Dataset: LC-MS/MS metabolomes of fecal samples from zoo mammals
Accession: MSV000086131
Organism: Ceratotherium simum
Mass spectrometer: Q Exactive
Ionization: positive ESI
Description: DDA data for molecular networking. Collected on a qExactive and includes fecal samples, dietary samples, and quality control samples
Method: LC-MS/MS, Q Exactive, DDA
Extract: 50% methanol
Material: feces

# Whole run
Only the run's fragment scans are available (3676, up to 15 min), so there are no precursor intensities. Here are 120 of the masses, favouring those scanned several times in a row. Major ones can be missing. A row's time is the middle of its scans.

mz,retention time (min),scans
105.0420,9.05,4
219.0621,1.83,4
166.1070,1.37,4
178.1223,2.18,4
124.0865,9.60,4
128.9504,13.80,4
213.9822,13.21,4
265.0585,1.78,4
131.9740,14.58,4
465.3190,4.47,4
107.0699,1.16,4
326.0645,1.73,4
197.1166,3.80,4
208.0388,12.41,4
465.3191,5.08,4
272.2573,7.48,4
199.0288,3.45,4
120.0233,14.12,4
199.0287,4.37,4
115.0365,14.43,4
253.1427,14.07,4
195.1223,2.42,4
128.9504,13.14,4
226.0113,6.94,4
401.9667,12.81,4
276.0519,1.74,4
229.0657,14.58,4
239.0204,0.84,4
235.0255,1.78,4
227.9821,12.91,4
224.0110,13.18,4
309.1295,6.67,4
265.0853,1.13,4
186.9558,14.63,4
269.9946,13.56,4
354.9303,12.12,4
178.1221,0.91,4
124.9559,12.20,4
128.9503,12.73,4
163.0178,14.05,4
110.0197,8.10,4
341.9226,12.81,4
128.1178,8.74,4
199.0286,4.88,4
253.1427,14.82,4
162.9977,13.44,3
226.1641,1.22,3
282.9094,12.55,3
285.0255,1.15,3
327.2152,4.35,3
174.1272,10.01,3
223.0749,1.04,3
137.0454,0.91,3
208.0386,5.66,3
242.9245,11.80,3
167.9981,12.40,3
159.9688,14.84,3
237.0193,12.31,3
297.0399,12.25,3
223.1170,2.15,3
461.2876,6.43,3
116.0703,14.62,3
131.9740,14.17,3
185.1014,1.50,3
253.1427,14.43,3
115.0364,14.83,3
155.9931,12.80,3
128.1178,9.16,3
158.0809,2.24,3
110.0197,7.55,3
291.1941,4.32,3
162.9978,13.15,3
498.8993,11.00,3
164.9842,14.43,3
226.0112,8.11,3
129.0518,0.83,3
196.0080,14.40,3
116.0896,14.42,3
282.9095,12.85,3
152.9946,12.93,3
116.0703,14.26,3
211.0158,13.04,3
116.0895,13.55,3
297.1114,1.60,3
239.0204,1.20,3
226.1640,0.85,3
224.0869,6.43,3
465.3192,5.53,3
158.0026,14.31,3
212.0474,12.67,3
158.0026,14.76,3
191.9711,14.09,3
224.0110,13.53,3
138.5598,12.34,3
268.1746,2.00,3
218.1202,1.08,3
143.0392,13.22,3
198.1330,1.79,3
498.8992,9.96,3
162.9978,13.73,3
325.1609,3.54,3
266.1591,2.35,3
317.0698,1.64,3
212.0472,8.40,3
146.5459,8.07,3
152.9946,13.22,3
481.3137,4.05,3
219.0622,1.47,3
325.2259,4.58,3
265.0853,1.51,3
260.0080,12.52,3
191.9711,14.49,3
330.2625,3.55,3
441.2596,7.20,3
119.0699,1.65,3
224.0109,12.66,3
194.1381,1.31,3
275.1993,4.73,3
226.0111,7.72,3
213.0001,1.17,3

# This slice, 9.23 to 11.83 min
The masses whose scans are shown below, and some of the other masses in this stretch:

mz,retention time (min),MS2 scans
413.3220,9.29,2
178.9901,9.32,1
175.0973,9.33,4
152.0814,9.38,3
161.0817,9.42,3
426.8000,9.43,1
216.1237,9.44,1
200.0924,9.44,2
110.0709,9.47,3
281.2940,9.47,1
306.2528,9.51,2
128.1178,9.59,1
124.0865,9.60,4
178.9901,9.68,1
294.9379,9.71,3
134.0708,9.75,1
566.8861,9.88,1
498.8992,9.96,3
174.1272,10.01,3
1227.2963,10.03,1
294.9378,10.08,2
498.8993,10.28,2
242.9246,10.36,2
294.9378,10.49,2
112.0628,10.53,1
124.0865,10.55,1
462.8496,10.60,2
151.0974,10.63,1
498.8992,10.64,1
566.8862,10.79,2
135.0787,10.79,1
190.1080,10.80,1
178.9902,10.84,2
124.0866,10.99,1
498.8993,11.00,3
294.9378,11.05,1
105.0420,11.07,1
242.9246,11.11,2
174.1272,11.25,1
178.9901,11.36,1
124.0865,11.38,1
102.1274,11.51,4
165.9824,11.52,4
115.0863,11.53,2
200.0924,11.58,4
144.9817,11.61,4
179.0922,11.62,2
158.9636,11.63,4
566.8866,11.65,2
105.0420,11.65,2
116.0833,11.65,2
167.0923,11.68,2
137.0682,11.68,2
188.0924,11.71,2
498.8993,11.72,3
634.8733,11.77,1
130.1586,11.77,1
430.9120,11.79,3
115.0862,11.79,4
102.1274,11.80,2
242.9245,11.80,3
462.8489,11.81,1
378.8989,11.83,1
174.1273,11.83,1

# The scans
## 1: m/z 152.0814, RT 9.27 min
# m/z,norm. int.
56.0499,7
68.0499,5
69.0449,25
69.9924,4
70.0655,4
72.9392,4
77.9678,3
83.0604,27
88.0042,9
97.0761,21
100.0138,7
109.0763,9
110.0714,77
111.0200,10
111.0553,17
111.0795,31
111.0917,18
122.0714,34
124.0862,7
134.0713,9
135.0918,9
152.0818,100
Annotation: Composition C7H10N3O+; not identified further.
Peak formulas, by exact mass: 56.0499 C3H6N+; 68.0499 C4H6N+; 69.0449 C3H5N2+; 70.0655 C4H8N+; 83.0604 C4H7N2+; 97.0761 C5H9N2+; 109.0763 C6H9N2+; 110.0714 C5H8N3+; 111.0553 C5H7N2O+; 122.0714 C6H8N3+; 124.0862 C6H10N3+; 134.0713 C7H8N3+; 152.0818 precursor

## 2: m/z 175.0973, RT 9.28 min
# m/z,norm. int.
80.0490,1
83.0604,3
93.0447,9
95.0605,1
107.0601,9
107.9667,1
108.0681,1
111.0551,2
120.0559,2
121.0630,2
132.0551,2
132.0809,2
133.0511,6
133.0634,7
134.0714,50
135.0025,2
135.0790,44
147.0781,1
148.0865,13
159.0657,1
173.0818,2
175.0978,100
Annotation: Composition C9H11N4+; not identified further.
Peak formulas, by exact mass: 83.0604 C4H7N2+; 93.0447 C5H5N2+; 107.0601 C6H7N2+; 120.0559 C6H6N3+; 133.0511 C6H5N4+; 133.0634 C7H7N3+•; 134.0714 C7H8N3+; 135.0790 C7H9N3+•; 148.0865 C8H10N3+; 175.0978 precursor

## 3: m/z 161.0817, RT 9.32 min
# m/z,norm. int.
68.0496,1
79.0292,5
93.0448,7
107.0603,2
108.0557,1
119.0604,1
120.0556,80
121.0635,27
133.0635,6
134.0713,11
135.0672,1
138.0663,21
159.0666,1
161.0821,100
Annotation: Composition C8H9N4+; not identified further.
Peak formulas, by exact mass: 79.0292 C4H3N2+; 93.0448 C5H5N2+; 120.0556 C6H6N3+; 121.0635 C6H7N3+•; 134.0713 C7H8N3+; 161.0821 precursor

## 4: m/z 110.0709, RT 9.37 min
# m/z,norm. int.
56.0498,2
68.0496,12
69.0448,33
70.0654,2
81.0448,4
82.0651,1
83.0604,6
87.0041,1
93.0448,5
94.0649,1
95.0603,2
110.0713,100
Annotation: Composition C5H8N3+; not identified further.
Peak formulas, by exact mass: 56.0498 C3H6N+; 68.0496 C4H6N+; 69.0448 C3H5N2+; 70.0654 C4H8N+; 81.0448 C4H5N2+; 83.0604 C4H7N2+; 93.0448 C5H5N2+; 110.0713 precursor

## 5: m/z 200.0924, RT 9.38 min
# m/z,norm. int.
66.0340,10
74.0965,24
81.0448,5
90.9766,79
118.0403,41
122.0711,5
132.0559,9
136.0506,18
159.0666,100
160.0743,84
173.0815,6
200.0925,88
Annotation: Composition C10H10N5+; not identified further.
Peak formulas, by exact mass: 66.0340 C4H4N+; 81.0448 C4H5N2+; 118.0403 C6H4N3+; 122.0711 C6H8N3+; 132.0559 C7H6N3+; 159.0666 C8H7N4+; 160.0743 C8H8N4+•; 173.0815 C9H9N4+; 200.0925 precursor

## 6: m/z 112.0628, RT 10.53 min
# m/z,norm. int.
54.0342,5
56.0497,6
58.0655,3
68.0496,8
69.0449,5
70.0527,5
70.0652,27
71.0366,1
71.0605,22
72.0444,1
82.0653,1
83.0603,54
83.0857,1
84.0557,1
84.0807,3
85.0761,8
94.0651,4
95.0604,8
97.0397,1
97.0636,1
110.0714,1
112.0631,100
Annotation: By mass alone: 95.0604 C5H7N2+, 83.0603 C4H7N2+, 71.0605 C3H7N2+, 70.0652 C4H8N+, 69.0449 C3H5N2+, 68.0496 C4H6N+, 58.0655 C3H8N+, 56.0497 C3H6N+, 54.0342 C3H4N+. Possible markers: 70.0652 (proline immonium).

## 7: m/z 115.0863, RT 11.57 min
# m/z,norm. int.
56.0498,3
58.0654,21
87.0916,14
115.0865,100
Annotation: Tentatively 1,3-Dimethyl-2-imidazolidinone, CN1CCN(C)C1=O (C5H10N2O, [M+H]+).
Candidates for C5H10N2O [M+H]+, with the chance of each: 68% 1,3-Dimethyl-2-imidazolidinone, CN1CCN(C)C1=O; 7% 1-methylpiperazin-2-one, CN1CCNCC1=O; 25% other
Peak formulas, by exact mass: 56.0498 C3H6N+; 58.0654 C3H8N+; 87.0916 C4H11N2+; 115.0865 precursor

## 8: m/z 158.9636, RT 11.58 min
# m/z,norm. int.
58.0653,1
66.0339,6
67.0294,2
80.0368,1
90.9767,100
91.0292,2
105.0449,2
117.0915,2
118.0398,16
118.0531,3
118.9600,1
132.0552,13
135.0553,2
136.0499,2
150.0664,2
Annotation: Reads as salt cluster ion. A better scan would help confirm this.

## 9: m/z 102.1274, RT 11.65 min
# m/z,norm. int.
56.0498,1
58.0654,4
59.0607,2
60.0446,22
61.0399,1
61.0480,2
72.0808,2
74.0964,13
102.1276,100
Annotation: Composition C6H16N+; not identified further.

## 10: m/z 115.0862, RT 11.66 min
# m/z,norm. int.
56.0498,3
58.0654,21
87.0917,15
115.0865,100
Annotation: Tentatively 1,3-Dimethyl-2-imidazolidinone, CN1CCN(C)C1=O (C5H10N2O, [M+H]+).
Candidates for C5H10N2O [M+H]+, with the chance of each: 68% 1,3-Dimethyl-2-imidazolidinone, CN1CCN(C)C1=O; 7% 1-methylpiperazin-2-one, CN1CCNCC1=O; 25% other
Peak formulas, by exact mass: 56.0498 C3H6N+; 58.0654 C3H8N+; 87.0917 C4H11N2+; 115.0865 precursor

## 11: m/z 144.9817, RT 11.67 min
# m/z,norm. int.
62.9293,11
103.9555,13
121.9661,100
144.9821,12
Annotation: Reads as inorganic or metal-containing ion.

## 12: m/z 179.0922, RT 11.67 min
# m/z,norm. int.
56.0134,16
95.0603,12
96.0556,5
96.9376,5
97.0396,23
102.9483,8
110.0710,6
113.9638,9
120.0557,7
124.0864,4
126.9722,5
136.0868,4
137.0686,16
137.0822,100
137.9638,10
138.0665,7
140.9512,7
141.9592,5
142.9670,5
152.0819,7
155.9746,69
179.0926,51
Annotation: Ion formula probably C8H11N4O+.
Peak formulas, by exact mass: 56.0134 C2H2NO+; 95.0603 C5H7N2+; 96.0556 C4H6N3+; 97.0396 C4H5N2O+; 110.0710 C5H8N3+; 120.0557 C6H6N3+; 124.0864 C6H10N3+; 136.0868 C7H10N3+; 137.0822 C6H9N4+; 138.0665 C6H8N3O+; 152.0819 C7H10N3O+; 179.0926 precursor

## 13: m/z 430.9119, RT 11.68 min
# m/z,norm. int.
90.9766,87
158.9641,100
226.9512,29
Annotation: Reads as salt cluster ion.

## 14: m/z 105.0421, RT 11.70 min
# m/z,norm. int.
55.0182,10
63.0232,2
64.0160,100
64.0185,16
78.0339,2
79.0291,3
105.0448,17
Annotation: Ion formula probably C4H6N2Na+. A better scan would help confirm this.
Peak formulas, by exact mass: 64.0160 C2H3NNa+; 64.0185 C4H2N+

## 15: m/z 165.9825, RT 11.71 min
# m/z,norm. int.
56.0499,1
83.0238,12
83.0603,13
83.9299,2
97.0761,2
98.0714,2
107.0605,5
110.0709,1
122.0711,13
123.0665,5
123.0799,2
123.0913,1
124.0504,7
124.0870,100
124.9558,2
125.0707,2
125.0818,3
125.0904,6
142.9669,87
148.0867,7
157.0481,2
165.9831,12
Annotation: Unassigned.

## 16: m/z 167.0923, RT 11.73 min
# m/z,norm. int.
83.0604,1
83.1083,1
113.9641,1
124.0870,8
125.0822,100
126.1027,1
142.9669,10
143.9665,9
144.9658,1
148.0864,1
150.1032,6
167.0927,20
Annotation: Likely formula C7H10N4O ([M+H]+, ion C7H11N4O+).
Peak formulas, by exact mass: 124.0870 C6H10N3+; 125.0822 C5H9N4+; 167.0927 precursor

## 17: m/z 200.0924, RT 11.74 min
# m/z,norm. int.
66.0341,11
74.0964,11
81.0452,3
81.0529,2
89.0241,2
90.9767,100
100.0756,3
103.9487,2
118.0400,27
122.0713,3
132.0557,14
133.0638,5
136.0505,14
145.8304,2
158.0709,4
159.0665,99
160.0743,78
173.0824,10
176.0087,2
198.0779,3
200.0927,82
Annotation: Composition C10H10N5+; not identified further.
Peak formulas, by exact mass: 66.0341 C4H4N+; 118.0400 C6H4N3+; 132.0557 C7H6N3+; 159.0665 C8H7N4+; 160.0743 C8H8N4+•; 173.0824 C9H9N4+; 200.0927 precursor

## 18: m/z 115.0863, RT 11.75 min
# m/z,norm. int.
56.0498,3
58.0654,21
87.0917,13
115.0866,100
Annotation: Tentatively 1,3-Dimethyl-2-imidazolidinone, CN1CCN(C)C1=O (C5H10N2O, [M+H]+).
Candidates for C5H10N2O [M+H]+, with the chance of each: 68% 1,3-Dimethyl-2-imidazolidinone, CN1CCN(C)C1=O; 7% 1-methylpiperazin-2-one, CN1CCNCC1=O; 25% other
Peak formulas, by exact mass: 56.0498 C3H6N+; 58.0654 C3H8N+; 87.0917 C4H11N2+; 115.0866 precursor

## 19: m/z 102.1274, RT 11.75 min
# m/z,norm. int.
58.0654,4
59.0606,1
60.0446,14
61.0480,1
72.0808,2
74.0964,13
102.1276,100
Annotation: Composition C6H16N+; not identified further.
Peak formulas, by exact mass: 58.0654 C3H8N+; 72.0808 C4H10N+; 74.0964 C4H12N+; 102.1276 precursor

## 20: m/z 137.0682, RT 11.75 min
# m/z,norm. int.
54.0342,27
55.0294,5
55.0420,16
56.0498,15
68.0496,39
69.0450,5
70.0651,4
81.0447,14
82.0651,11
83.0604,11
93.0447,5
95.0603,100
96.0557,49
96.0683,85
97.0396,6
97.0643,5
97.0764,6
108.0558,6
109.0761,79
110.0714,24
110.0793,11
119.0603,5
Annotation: By mass alone: 108.0558 C5H6N3+, 97.0764 C5H9N2+, 96.0557 C4H6N3+, 95.0603 C5H7N2+, 93.0447 C5H5N2+, 83.0604 C4H7N2+, 82.0651 C5H8N+, 81.0447 C4H5N2+, 69.0450 C3H5N2+, 68.0496 C4H6N+, 56.0498 C3H6N+, 55.0294 C2H3N2+, 54.0342 C3H4N+.

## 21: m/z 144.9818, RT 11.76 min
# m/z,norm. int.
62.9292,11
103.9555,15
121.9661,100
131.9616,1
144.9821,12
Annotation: Reads as inorganic or metal-containing ion.

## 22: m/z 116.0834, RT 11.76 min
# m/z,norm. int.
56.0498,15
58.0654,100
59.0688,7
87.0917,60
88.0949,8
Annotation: By mass alone: 58.0654 C3H8N+, 56.0498 C3H6N+.

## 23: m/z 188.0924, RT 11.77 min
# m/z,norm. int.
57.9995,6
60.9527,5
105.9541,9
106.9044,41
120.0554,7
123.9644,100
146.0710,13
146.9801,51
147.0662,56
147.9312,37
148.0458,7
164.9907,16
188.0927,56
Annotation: Composition C9H10N5+; not identified further. A better scan would help confirm this. Much of the strong signal is not assigned to this ion.

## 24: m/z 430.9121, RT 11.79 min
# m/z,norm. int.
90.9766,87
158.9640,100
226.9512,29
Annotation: Reads as salt cluster ion.

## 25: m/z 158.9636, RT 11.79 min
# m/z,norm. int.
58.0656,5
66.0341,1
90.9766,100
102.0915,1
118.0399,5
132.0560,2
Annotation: Reads as salt cluster ion. A better scan would help confirm this.

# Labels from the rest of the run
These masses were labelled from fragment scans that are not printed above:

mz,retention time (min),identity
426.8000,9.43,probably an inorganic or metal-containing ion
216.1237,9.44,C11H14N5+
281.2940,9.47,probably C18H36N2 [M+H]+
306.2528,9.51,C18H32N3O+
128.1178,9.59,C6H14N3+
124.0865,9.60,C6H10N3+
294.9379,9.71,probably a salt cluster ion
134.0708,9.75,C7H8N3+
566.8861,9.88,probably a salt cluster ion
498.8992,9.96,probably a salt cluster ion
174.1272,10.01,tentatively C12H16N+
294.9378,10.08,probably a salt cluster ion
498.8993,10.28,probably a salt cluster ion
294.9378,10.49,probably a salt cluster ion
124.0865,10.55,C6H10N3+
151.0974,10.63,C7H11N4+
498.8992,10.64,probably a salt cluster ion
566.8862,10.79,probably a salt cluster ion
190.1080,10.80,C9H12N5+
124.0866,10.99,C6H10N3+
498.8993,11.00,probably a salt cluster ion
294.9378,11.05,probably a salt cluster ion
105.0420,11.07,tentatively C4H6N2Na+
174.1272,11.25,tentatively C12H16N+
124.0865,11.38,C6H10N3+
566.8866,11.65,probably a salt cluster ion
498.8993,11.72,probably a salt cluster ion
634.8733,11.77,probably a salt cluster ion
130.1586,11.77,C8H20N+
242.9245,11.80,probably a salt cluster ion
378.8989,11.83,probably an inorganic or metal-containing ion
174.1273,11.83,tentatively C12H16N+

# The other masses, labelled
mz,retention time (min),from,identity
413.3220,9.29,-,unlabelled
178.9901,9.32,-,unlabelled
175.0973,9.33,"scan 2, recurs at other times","C9H11N4+ (perhaps background, or a peak's tail)"
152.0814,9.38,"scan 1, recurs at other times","C7H10N3O+ (perhaps background, or a peak's tail)"
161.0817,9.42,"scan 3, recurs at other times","C8H9N4+ (perhaps background, or a peak's tail)"
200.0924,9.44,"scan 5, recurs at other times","C10H10N5+ (perhaps background, or a peak's tail)"
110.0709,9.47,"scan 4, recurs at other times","C5H8N3+ (perhaps background, or a peak's tail)"
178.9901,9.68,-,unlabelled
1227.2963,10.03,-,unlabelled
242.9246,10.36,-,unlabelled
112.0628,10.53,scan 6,unlabelled
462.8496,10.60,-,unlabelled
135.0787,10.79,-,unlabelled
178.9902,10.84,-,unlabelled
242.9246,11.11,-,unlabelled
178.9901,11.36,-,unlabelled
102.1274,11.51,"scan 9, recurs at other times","probably C6H16N+ (perhaps background, or a peak's tail)"
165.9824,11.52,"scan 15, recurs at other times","unlabelled (perhaps background, or a peak's tail)"
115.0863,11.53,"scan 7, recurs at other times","tentatively 1,3-Dimethyl-2-imidazolidinone, C5H10N2O [M+H]+ (perhaps background, or a peak's tail)"
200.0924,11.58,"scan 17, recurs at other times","C10H10N5+ (perhaps background, or a peak's tail)"
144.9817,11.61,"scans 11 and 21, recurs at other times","probably an inorganic or metal-containing ion (perhaps background, or a peak's tail)"
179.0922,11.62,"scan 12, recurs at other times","tentatively C8H11N4O+ (perhaps background, or a peak's tail)"
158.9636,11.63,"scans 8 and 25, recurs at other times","probably a salt cluster ion (perhaps background, or a peak's tail)"
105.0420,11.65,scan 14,tentatively C4H6N2Na+
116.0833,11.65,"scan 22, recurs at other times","unlabelled (perhaps background, or a peak's tail)"
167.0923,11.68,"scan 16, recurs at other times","probably C7H10N4O [M+H]+ (perhaps background, or a peak's tail)"
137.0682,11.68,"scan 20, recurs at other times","unlabelled (perhaps background, or a peak's tail)"
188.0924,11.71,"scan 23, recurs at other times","probably C9H10N5+ (the spectrum may be mixed) (perhaps background, or a peak's tail)"
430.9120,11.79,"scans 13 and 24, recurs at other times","probably a salt cluster ion (perhaps background, or a peak's tail)"
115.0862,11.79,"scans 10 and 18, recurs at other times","tentatively 1,3-Dimethyl-2-imidazolidinone, C5H10N2O [M+H]+ (perhaps background, or a peak's tail)"
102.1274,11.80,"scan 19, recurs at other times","C6H16N+ (perhaps background, or a peak's tail)"
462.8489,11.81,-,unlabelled